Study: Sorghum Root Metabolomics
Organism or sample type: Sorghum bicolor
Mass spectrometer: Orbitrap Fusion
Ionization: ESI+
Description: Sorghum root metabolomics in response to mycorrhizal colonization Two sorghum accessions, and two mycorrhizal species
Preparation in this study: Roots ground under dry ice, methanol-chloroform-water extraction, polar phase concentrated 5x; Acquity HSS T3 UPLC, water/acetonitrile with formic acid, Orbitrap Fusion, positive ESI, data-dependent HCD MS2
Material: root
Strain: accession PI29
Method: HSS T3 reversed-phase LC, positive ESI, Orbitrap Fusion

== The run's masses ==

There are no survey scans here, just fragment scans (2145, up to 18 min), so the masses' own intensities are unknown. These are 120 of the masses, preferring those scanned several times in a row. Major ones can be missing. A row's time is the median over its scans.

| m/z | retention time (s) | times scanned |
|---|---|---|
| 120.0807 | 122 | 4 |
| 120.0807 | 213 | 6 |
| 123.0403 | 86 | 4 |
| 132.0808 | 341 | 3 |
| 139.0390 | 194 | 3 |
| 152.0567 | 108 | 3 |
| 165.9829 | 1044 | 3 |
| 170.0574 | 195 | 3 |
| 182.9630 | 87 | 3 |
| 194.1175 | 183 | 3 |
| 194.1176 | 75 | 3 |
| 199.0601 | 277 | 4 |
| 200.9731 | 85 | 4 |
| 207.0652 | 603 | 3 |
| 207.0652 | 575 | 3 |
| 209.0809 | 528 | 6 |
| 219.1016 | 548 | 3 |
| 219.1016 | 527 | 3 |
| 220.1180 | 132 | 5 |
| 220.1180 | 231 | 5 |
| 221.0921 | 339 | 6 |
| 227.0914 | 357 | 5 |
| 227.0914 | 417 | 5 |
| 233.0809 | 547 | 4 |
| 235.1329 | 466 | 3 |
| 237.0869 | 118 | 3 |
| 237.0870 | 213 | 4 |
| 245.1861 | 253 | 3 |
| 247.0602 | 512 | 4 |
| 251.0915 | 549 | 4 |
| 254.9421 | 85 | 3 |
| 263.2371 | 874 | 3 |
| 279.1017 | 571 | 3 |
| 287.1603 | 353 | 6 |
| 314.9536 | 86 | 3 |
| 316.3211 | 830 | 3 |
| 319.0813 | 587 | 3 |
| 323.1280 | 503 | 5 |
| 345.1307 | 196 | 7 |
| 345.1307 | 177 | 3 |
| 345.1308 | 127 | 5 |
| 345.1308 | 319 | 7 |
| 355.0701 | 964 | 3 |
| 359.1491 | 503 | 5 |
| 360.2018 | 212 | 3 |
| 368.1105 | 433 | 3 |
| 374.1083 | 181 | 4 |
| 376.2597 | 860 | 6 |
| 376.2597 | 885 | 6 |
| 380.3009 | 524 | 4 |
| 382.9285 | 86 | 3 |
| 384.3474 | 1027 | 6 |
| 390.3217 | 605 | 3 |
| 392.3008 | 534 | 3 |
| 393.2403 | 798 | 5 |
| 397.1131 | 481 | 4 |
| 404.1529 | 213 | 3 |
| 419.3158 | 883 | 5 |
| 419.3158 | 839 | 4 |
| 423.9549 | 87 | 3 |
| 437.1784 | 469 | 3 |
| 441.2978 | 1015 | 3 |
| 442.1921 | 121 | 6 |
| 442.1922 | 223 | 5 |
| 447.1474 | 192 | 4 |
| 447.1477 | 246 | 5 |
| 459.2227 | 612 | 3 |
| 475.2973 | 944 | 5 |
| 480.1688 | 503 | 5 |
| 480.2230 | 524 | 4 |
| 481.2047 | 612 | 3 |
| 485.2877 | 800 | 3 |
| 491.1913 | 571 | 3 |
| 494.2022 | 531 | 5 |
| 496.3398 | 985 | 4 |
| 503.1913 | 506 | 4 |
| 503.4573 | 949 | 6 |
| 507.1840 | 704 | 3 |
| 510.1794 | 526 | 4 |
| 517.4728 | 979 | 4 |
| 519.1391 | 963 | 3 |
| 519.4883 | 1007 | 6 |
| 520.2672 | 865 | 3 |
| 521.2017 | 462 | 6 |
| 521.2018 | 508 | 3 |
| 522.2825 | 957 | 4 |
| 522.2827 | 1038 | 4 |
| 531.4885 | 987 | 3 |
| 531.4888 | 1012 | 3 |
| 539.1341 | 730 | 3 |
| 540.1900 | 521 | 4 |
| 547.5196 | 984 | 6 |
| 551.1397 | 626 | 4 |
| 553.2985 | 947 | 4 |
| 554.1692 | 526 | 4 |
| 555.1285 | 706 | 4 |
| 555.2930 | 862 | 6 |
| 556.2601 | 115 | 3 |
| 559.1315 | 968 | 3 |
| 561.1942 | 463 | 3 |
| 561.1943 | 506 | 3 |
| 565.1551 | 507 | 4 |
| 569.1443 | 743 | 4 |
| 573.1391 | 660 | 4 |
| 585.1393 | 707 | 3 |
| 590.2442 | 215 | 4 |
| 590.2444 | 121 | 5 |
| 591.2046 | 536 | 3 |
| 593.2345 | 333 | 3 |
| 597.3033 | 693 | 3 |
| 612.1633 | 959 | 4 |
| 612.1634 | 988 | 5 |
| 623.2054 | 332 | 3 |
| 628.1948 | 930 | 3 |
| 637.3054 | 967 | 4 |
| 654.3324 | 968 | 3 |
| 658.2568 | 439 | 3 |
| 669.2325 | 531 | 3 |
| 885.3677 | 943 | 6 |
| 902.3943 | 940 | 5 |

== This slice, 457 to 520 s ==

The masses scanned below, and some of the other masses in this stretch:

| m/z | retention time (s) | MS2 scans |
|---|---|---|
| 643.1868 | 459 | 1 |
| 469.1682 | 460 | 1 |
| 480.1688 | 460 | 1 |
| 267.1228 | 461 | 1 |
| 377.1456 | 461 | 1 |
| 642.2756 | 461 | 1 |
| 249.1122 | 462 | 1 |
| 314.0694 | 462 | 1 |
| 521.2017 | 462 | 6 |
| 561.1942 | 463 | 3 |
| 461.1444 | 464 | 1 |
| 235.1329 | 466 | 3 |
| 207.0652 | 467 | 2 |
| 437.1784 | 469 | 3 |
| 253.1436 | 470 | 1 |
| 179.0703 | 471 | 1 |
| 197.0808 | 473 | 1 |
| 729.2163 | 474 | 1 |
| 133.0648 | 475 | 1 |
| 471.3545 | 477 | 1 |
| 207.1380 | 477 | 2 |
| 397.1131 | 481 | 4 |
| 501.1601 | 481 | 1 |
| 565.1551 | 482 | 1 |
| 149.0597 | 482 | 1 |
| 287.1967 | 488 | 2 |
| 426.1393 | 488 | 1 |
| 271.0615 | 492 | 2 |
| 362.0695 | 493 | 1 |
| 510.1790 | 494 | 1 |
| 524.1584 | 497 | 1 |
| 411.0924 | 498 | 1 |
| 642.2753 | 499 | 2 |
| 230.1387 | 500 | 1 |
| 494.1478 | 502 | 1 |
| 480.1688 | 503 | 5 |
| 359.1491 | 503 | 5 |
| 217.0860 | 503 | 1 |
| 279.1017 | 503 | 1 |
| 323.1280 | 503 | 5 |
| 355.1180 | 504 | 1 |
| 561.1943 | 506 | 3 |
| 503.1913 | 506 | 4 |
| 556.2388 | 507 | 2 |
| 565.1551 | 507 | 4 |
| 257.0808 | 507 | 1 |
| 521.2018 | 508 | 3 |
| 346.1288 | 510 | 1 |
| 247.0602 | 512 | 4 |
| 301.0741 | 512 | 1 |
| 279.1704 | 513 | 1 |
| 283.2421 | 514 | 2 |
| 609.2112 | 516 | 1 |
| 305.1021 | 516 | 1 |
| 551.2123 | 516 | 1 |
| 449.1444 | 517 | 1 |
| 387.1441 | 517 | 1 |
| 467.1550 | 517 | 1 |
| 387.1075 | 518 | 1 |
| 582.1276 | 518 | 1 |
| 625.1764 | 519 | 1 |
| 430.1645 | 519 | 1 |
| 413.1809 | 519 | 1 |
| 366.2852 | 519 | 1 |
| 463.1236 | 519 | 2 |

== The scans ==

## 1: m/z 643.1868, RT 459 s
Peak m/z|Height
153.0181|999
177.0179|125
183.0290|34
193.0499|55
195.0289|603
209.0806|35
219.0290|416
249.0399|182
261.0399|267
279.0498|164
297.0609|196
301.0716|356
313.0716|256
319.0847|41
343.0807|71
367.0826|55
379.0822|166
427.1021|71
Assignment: C28H35O17+; most likely C28H34O17 as [M+H]+. No structure assigned. (p = 0.92). Class: Flavonoids.
Annotated peaks: 153.0181: C7H5O4+; 177.0179: C9H5O4+; 193.0499: C10H9O4+; 195.0289: C9H7O5+; 219.0290: C11H7O5+; 279.0498: C13H11O7+; 343.0807: C18H15O7+

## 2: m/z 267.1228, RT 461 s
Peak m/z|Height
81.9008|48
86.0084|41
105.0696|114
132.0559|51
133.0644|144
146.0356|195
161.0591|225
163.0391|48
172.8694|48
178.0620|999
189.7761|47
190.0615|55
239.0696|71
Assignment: Ion formula C14H19O5+; adduct and structure open. (p = 0.99).
Annotated peaks: 105.0696: C8H9+; 133.0644: C9H9O+; 146.0356: C9H6O2+•; 161.0591: C10H9O2+; 163.0391: C9H7O3+; 178.0620: C10H10O3+•

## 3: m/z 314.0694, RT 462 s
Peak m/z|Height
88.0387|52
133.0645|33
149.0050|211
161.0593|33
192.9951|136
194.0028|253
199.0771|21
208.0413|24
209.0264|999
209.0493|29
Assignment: Ion formula C13H16NO6S+; adduct and structure open. (p = 0.99).
Annotated peaks: 88.0387: C3H6NO2+; 149.0050: C8H5OS+; 192.9951: C9H5O3S+; 194.0028: C9H6O3S+•; 209.0264: C10H9O3S+

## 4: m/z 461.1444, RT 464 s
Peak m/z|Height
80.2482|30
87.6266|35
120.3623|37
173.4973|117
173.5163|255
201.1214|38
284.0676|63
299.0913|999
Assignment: Ion formula C23H25O10+; adduct and structure open. (p = 0.99).
Annotated peaks: 299.0913: C17H15O5+

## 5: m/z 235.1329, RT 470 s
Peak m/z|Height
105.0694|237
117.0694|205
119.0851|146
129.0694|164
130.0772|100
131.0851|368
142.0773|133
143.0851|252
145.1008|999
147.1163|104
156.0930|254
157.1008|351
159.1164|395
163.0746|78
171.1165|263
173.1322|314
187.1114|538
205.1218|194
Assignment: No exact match. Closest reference: a known compound, C=C1C(=O)OC2C1CCC(C)C(CCC(=O)O)C2(C)O ([M+H-H2O]+ 265.1434), shifted by -30.0106 (-CH2O). (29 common, 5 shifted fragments) That gives C14H19O3+. The scaffold is a hypothesis.
Annotated peaks: 105.0694: C8H9+; 117.0694: C9H9+; 119.0851: C9H11+; 129.0694: C10H9+; 131.0851: C10H11+; 142.0773: C11H10+•; 143.0851: C11H11+ (loss of C3H8O3); 145.1008: C11H13+ (loss of C3H6O3); 147.1163: C11H15+ (loss of C3H4O3); 156.0930: C12H12+•; 157.1008: C12H13+ (loss of C2H6O3); 159.1164: C12H15+ (loss of C2H4O3); 171.1165: C13H15+ (loss of CH2O2 + H2O); 173.1322: C13H17+ (loss of CH2O3); 187.1114: C13H15O+ (loss of CH4O2)

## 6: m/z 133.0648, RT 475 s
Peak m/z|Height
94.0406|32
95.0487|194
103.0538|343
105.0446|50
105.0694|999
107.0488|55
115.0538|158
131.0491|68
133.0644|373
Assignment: Ion formula C9H9O+; adduct and structure open. (p = 0.99).
Annotated peaks: 95.0487: C6H7O+ (loss of C3H2); 103.0538: C8H7+ (loss of CH2O); 105.0694: C8H9+ (loss of CO); 107.0488: C7H7O+ (loss of C2H2); 115.0538: C9H7+ (loss of H2O); 133.0644: precursor

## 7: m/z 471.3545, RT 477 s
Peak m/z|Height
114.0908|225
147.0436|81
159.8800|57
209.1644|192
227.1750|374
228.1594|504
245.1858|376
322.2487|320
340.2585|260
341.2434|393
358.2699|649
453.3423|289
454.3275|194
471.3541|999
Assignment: [M+H]+ of C24H46N4O5, probably NCCCCCC(=O)NCCCCCC(=O)NCCCCCC(=O)NCCCCCC(=O)O. (p = 0.76).
Ranked candidates for C24H46N4O5 [M+H]+: NCCCCCC(=O)NCCCCCC(=O)NCCCCCC(=O)NCCCCCC(=O)O, p=0.76; other, p=0.24
Annotated peaks: 114.0908: C6H12NO+ from *C(=O)CCCCCN; 147.0436: C9H7O2+; 209.1644: C12H21N2O+; 227.1750: C12H23N2O2+ from *C(=O)CCCCCNC(=O)CCCCCN; 228.1594: C12H22NO3+ from *CCCCCC(=O)NCCCCCC(=O)O; 245.1858: C12H25N2O3+ from *NCCCCCC(=O)NCCCCCC(=O)O; 322.2487: C18H32N3O2+; 340.2585: C18H34N3O3+ from *C(=O)CCCCCNC(=O)CCCCCNC(=O)CCCCCN; 341.2434: C18H33N2O4+ from *CCCCCC(=O)NCCCCCC(=O)NCCCCCC(=O)O; 453.3423: C24H45N4O4+ (loss of H2O); 454.3275: C24H44N3O5+ (loss of NH3); 471.3541: precursor

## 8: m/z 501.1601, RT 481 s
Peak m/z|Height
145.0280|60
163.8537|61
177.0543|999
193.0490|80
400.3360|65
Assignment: Ion formula C22H29O13+; adduct and structure open. (p = 0.92).
Ranked candidates: 4-Methylumbelliferyl beta-cellobioside, Cc1cc(=O)oc2cc(OC3OC(CO)C(OC4OC(CO)C(O)C(O)C4O)C(O)C3O)ccc12 as [M+H]+, p=0.14; Cc1cc(=O)oc2cc(OC3OC(CO)C(O)C(O)C3OC3OC(CO)C(O)C(O)C3O)ccc12 as [M+H]+, p=0.07; Sibiricose A5, COc1cc(C=CC(=O)OC2C(O)C(CO)OC2(CO)OC2OC(CO)C(O)C(O)C2O)ccc1O as [M+H-H2O]+, p=0.04; other, p=0.75
Annotated peaks: 145.0280: C9H5O2+; 177.0543: C10H9O3+; 193.0490: C10H9O4+

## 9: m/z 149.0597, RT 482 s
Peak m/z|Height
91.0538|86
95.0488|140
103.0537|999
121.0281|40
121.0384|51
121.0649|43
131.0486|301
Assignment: Ion formula C9H9O2+; adduct and structure open. (p = 1.00).
Annotated peaks: 91.0538: C7H7+ (loss of C2H2O2); 95.0488: C6H7O+ (loss of C3H2O); 103.0537: C8H7+ (loss of CH2O2); 121.0281: C7H5O2+ (loss of C2H4); 121.0649: C8H9O+ (loss of CO); 131.0486: C9H7O+ (loss of H2O)

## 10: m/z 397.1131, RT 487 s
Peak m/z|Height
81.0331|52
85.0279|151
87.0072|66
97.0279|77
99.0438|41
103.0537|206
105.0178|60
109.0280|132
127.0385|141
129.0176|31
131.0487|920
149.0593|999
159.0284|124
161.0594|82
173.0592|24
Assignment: C18H21O10+; most likely C18H20O10 as [M+H]+. No structure assigned. (p = 0.75).
Ranked candidates for C18H20O10 [M+H]+: O=C(O)CC(=O)OCC1OC(OC(=O)C=Cc2ccccc2)C(O)C(O)C1O (in silico), p=0.17; other, p=0.83
Annotated peaks: 81.0331: C5H5O+; 85.0279: C4H5O2+; 87.0072: C3H3O3+; 97.0279: C5H5O2+; 99.0438: C5H7O2+; 103.0537: C8H7+; 105.0178: C3H5O4+; 109.0280: C6H5O2+; 127.0385: C6H7O3+; 131.0487: C9H7O+; 149.0593: C9H9O2+; 159.0284: C6H7O5+; 161.0594: C10H9O2+

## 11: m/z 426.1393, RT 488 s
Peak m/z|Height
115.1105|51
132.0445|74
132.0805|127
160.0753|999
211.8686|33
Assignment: Ion formula C19H24NO10+; adduct and structure open. (p = 0.97).
Annotated peaks: 115.1105: C7H15O+; 132.0445: C8H6NO+; 132.0805: C9H10N+; 160.0753: C10H10NO+

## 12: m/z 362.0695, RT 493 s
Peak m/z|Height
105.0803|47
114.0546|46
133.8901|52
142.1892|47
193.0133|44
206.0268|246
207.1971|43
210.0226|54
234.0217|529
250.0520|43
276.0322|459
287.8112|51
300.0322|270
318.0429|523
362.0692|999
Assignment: Formula candidates: C17H16NO6S+, score 0.61. If right, neutral C17H15NO6S, [M+H]+. Assuming C17H16NO6S+: peaks explained: 318.0429 C15H12NO5S+, 300.0322 C15H10NO4S+, 276.0322 C13H10NO4S+, 250.0520 C12H12NO3S+, 234.0217 C11H8NO3S+, 206.0268 C10H8NO2S+, 193.0133 C9H5O5+, 114.0546 C5H8NO2+. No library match.

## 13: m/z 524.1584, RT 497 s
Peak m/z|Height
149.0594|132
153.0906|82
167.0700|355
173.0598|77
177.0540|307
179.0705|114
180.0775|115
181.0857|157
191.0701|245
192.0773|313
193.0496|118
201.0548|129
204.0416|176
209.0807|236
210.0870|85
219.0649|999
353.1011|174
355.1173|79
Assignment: Ion formula probably C24H30NO10S+. (p = 0.78).
Annotated peaks: 149.0594: C9H9O2+; 153.0906: C9H13O2+; 167.0700: C9H11O3+; 173.0598: C11H9O2+; 177.0540: C10H9O3+; 179.0705: C10H11O3+; 180.0775: C10H12O3+•; 181.0857: C10H13O3+; 191.0701: C11H11O3+; 192.0773: C11H12O3+•; 193.0496: C10H9O4+; 201.0548: C12H9O3+; 204.0416: C11H8O4+•; 209.0807: C11H13O4+; 219.0649: C12H11O4+; 353.1011: C20H17O6+; 355.1173: C20H19O6+

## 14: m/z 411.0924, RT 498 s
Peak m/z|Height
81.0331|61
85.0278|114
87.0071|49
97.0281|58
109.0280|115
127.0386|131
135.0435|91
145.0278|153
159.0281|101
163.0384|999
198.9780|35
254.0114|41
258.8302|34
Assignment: Ion formula C18H19O11+; adduct and structure open. (p = 0.99).
Annotated peaks: 81.0331: C5H5O+; 85.0278: C4H5O2+; 87.0071: C3H3O3+; 97.0281: C5H5O2+; 109.0280: C6H5O2+; 127.0386: C6H7O3+; 135.0435: C8H7O2+; 145.0278: C9H5O2+; 159.0281: C6H7O5+; 163.0384: C9H7O3+

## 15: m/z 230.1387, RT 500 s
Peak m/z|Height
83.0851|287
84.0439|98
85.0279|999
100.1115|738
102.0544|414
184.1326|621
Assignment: Tentatively 2-(cyclohexylamino)pentanedioic acid, O=C(O)CCC(NC1CCCCC1)C(=O)O (C11H19NO4, [M+H]+). (p = 0.60).
Ranked candidates for C11H19NO4 [M+H]+: 2-(cyclohexylamino)pentanedioic acid, O=C(O)CCC(NC1CCCCC1)C(=O)O, p=0.60; other, p=0.40
Annotated peaks: 83.0851: C6H11+; 84.0439: C4H6NO+; 85.0279: C4H5O2+; 100.1115: C6H14N+; 102.0544: C4H8NO2+; 184.1326: C10H18NO2+ (loss of CH2O2)

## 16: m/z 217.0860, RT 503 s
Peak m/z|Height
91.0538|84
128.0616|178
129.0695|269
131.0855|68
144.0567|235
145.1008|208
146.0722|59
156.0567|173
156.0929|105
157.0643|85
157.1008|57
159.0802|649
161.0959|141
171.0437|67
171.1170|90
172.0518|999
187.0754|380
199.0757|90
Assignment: Ion formula C13H13O3+; adduct and structure open. (p = 1.00).
Annotated peaks: 91.0538: C7H7+; 128.0616: C10H8+•; 129.0695: C10H9+ (loss of C3H4O3); 131.0855: C10H11+ (loss of C3H2O3); 144.0567: C10H8O+•; 145.1008: C11H13+ (loss of C2O3); 156.0567: C11H8O+•; 156.0929: C12H12+•; 157.0643: C11H9O+ (loss of C2H4O2); 159.0802: C11H11O+ (loss of C2H2O2); 161.0959: C11H13O+ (loss of C2O2); 171.0437: C11H7O2+ (loss of C2H6O); 172.0518: C11H8O2+•; 187.0754: C12H11O2+ (loss of CH2O); 199.0757: C13H11O2+ (loss of H2O)

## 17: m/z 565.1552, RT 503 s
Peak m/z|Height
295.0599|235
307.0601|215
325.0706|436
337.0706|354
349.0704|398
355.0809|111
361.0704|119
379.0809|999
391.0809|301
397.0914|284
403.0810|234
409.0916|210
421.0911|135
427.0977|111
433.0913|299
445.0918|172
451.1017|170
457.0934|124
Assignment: Putatively Isoschaftoside (C26H28O14, [M+H]+): O=c1cc(-c2ccc(O)cc2)oc2c(C3OC(CO)C(O)C(O)C3O)c(O)c(C3OCC(O)C(O)C3O)c(O)c12.
Annotated peaks: 295.0599: C17H11O5+; 307.0601: C18H11O5+; 325.0706: C18H13O6+; 355.0809: C19H15O7+; 397.0914: C21H17O8+; 403.0810: C23H15O7+; 421.0911: C23H17O8+; 433.0913: C24H17O8+; 451.1017: C24H19O9+

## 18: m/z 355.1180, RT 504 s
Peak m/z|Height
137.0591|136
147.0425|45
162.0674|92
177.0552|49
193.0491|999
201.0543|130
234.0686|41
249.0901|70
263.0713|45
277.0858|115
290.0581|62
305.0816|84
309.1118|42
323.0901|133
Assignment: Ion formula C20H19O6+; adduct and structure open. (p = 0.98).
Ranked candidates: COc1cc(C2Oc3c(OC)cc(C=CC=O)cc3C2C=O)ccc1O as [M+H]+, p=0.07; COC(=O)C=Cc1ccc2c(c1)OC(CO)C(c1ccc(O)c(OC)c1)O2 as [M+H-H2O]+, p=0.06; other, p=0.87
Annotated peaks: 137.0591: C8H9O2+; 193.0491: C10H9O4+; 201.0543: C12H9O3+; 249.0901: C17H13O2+; 277.0858: C18H13O3+ (loss of C2H6O3); 309.1118: C19H17O4+ (loss of CH2O2); 323.0901: C19H15O5+ (loss of CH4O)

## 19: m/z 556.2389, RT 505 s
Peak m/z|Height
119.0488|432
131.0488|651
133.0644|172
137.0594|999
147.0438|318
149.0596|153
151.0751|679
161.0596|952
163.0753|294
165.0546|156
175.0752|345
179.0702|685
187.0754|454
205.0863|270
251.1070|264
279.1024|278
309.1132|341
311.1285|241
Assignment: Ion formula C26H38NO12+; adduct and structure open. (p = 1.00).
Annotated peaks: 119.0488: C8H7O+; 131.0488: C9H7O+; 133.0644: C9H9O+; 137.0594: C8H9O2+; 147.0438: C9H7O2+; 149.0596: C9H9O2+; 151.0751: C9H11O2+; 161.0596: C10H9O2+; 163.0753: C10H11O2+; 165.0546: C9H9O3+; 175.0752: C11H11O2+; 179.0702: C10H11O3+; 187.0754: C12H11O2+; 279.1024: C21H13N+•

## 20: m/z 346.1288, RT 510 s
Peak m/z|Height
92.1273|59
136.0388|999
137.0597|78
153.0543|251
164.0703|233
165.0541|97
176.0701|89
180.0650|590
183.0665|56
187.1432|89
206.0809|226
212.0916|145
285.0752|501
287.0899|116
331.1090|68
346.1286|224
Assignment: C18H20NO6+; most likely C18H19NO6 as [M+H]+. No structure assigned. (p = 0.75).
Annotated peaks: 136.0388: C7H6NO2+; 137.0597: C8H9O2+; 153.0543: C8H9O3+; 164.0703: C9H10NO2+; 165.0541: C9H9O3+; 176.0701: C10H10NO2+; 180.0650: C9H10NO3+; 206.0809: C11H12NO3+; 212.0916: C10H14NO4+; 285.0752: C16H13O5+ (loss of C2H7NO); 287.0899: C16H15O5+ (loss of C2H5NO); 346.1286: precursor

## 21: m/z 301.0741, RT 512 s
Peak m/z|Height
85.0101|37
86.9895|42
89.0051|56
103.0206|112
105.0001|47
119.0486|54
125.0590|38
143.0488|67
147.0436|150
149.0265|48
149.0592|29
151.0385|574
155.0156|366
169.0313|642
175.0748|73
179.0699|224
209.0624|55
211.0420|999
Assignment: Ion formula C13H17O6S+; adduct and structure open. (p = 0.99).
Annotated peaks: 86.9895: C3H3OS+; 89.0051: C3H5OS+; 103.0206: C4H7OS+; 105.0001: C3H5O2S+; 119.0486: C8H7O+; 143.0488: C10H7O+; 147.0436: C9H7O2+; 149.0265: C5H9O3S+; 151.0385: C8H7O3+; 155.0156: C7H7O2S+; 169.0313: C8H9O2S+; 175.0748: C11H11O2+; 179.0699: C10H11O3+; 209.0624: C11H13O2S+ (loss of C2H4O4); 211.0420: C10H11O3S+ (loss of C3H6O3)

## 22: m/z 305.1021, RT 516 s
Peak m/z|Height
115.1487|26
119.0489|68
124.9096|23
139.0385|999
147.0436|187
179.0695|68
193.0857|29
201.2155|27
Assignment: C16H17O6+; most likely C16H16O6 as [M+H]+. No structure assigned. (p = 1.00).
Ranked candidates for C16H16O6 [M+H]+: Meciadanol, COC1Cc2c(O)cc(O)cc2OC1c1ccc(O)c(O)c1, p=0.27; Symplocosidin, COc1cc(C2Oc3cc(O)cc(O)c3CC2O)ccc1O, p=0.17; 4'-O-Methylcatechin, COc1ccc(C2Oc3cc(O)cc(O)c3CC2O)cc1O, p=0.12; COC1(c2ccc(O)c(O)c2)CCc2c(O)cc(O)cc2O1, p=0.03; other, p=0.41
Annotated peaks: 119.0489: C8H7O+; 139.0385: C7H7O3+; 147.0436: C9H7O2+; 179.0695: C10H11O3+

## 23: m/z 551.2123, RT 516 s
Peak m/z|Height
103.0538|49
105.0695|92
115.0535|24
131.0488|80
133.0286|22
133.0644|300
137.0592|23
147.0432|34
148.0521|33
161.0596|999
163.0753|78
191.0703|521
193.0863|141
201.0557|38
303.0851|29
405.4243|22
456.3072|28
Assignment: Ion formula C27H35O12+; adduct and structure open. (p = 1.00).
Annotated peaks: 103.0538: C8H7+; 105.0695: C8H9+; 131.0488: C9H7O+; 133.0644: C9H9O+; 161.0596: C10H9O2+; 163.0753: C10H11O2+; 191.0703: C11H11O3+; 193.0863: C11H13O3+

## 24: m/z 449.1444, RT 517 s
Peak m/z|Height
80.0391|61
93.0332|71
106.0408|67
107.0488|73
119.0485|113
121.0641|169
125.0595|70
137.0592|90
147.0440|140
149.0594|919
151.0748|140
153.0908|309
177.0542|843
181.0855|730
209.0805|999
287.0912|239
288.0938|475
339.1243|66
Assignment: C22H25O10+; most likely C22H24O10 as [M+H]+. No structure assigned. (p = 0.72).
Annotated peaks: 93.0332: C6H5O+; 107.0488: C7H7O+; 119.0485: C8H7O+; 121.0641: C8H9O+; 125.0595: C7H9O2+; 137.0592: C8H9O2+; 147.0440: C9H7O2+; 149.0594: C9H9O2+; 151.0748: C9H11O2+; 153.0908: C9H13O2+; 177.0542: C10H9O3+; 181.0855: C10H13O3+; 209.0805: C11H13O4+; 287.0912: C16H15O5+

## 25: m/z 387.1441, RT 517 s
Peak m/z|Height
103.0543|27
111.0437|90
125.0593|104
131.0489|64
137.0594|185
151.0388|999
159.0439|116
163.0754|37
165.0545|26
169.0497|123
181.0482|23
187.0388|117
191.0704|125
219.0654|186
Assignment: C21H23O7+; most likely C21H22O7 as [M+H]+. No structure assigned. (p = 0.74).
Annotated peaks: 111.0437: C6H7O2+; 125.0593: C7H9O2+; 131.0489: C9H7O+; 137.0594: C8H9O2+; 151.0388: C8H7O3+; 159.0439: C10H7O2+; 169.0497: C8H9O4+; 187.0388: C11H7O3+; 191.0704: C11H11O3+; 219.0654: C12H11O4+

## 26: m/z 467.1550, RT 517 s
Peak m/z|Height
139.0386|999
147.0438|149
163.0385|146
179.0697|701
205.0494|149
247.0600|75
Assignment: Ion formula C22H27O11+; adduct and structure open. (p = 1.00). Class: Flavonoids.
Annotated peaks: 139.0386: C7H7O3+; 147.0438: C9H7O2+; 163.0385: C9H7O3+; 179.0697: C10H11O3+; 205.0494: C11H9O4+; 247.0600: C13H11O5+

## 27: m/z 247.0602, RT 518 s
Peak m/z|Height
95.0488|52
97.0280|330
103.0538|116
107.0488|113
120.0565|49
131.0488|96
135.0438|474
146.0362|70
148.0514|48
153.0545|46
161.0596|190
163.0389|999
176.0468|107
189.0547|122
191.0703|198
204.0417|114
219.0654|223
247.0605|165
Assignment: Ion formula C13H11O5+; adduct and structure open. (p = 1.00).
Annotated peaks: 95.0488: C6H7O+; 97.0280: C5H5O2+; 103.0538: C8H7+; 107.0488: C7H7O+; 131.0488: C9H7O+; 135.0438: C8H7O2+; 161.0596: C10H9O2+ (loss of C3H2O3); 163.0389: C9H7O3+ (loss of C4H4O2); 176.0468: C10H8O3+•; 189.0547: C11H9O3+ (loss of C2H2O2); 191.0703: C11H11O3+ (loss of C2O2); 204.0417: C11H8O4+•; 219.0654: C12H11O4+ (loss of CO); 247.0605: precursor

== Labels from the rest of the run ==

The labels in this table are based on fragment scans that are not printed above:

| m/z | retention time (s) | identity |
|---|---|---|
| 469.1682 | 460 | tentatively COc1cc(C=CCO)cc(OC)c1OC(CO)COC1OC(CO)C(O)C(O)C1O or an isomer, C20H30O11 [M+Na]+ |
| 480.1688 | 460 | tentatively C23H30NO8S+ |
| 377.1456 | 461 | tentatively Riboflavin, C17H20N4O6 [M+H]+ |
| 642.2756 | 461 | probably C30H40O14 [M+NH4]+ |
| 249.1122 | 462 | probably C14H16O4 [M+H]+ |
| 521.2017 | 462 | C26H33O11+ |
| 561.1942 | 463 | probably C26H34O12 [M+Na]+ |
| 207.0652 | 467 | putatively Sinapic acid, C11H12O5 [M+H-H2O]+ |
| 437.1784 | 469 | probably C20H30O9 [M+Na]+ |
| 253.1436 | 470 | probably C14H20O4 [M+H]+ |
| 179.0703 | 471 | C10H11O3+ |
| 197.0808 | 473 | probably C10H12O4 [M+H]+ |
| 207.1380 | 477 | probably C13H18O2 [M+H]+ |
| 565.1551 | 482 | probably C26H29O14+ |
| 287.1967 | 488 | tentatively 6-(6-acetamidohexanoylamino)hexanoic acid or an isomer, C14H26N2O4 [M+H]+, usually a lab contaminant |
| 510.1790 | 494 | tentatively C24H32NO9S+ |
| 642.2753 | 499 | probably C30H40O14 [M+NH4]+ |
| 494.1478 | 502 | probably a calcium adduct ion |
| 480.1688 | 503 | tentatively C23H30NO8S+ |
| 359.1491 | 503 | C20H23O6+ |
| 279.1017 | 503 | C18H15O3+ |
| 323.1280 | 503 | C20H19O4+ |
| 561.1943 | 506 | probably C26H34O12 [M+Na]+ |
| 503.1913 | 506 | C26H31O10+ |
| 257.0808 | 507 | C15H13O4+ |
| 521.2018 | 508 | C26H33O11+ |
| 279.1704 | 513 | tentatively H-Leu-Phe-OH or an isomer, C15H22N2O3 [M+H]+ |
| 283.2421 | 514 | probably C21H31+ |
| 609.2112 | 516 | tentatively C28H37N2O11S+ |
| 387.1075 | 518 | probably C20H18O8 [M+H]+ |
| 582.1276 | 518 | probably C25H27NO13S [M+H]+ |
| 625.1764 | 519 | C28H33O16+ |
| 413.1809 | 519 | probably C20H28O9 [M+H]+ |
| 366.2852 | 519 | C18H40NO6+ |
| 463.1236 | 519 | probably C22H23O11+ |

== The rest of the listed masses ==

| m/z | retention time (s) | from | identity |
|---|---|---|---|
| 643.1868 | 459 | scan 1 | probably C28H34O17 [M+H]+ |
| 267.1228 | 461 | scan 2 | C14H19O5+ |
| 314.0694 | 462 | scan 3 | C13H16NO6S+ |
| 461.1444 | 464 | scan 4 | C23H25O10+ |
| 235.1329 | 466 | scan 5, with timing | probably [M+H-H2O]+ of the molecule that gives 253.1436 (C14H20O4) |
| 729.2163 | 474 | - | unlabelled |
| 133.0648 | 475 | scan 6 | C9H9O+ |
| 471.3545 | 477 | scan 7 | likely NCCCCCC(=O)NCCCCCC(=O)NCCCCCC(=O)NCCCCCC(=O)O, C24H46N4O5 [M+H]+, usually a lab contaminant |
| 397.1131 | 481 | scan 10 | probably C18H20O10 [M+H]+ |
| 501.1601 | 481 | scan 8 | C22H29O13+ |
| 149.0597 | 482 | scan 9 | C9H9O2+ |
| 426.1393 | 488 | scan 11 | C19H24NO10+ |
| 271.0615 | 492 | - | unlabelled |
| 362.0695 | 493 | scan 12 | unlabelled |
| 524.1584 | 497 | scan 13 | tentatively C24H30NO10S+ |
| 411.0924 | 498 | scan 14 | C18H19O11+ |
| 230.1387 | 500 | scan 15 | tentatively 2-(cyclohexylamino)pentanedioic acid, C11H19NO4 [M+H]+ |
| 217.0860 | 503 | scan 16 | C13H13O3+ |
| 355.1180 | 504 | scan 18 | C20H19O6+ |
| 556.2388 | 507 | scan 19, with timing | probably [M+NH4]+ of the molecule that gives 561.1943 (C26H34O12) |
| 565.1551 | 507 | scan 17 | putatively Isoschaftoside, C26H28O14 [M+H]+ |
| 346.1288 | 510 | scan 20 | probably C18H19NO6 [M+H]+ |
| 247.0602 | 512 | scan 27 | C13H11O5+ |
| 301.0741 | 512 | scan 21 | C13H17O6S+ |
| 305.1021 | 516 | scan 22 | probably C16H16O6 [M+H]+ |
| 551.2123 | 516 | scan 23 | C27H35O12+ |
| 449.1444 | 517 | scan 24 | probably C22H24O10 [M+H]+ |
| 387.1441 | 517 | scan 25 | probably C21H22O7 [M+H]+ |
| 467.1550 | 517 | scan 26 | C22H27O11+ |
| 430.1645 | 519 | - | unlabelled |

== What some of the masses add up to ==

- At 470 s, 2 masses probably come from one molecule, C14H20O4: 253.1436 [M+H]+ and 235.1329 [M+H-H2O]+.
- At 506 s, 2 masses probably come from one molecule, C26H34O12: 561.1943 [M+Na]+ and 556.2388 [M+NH4]+.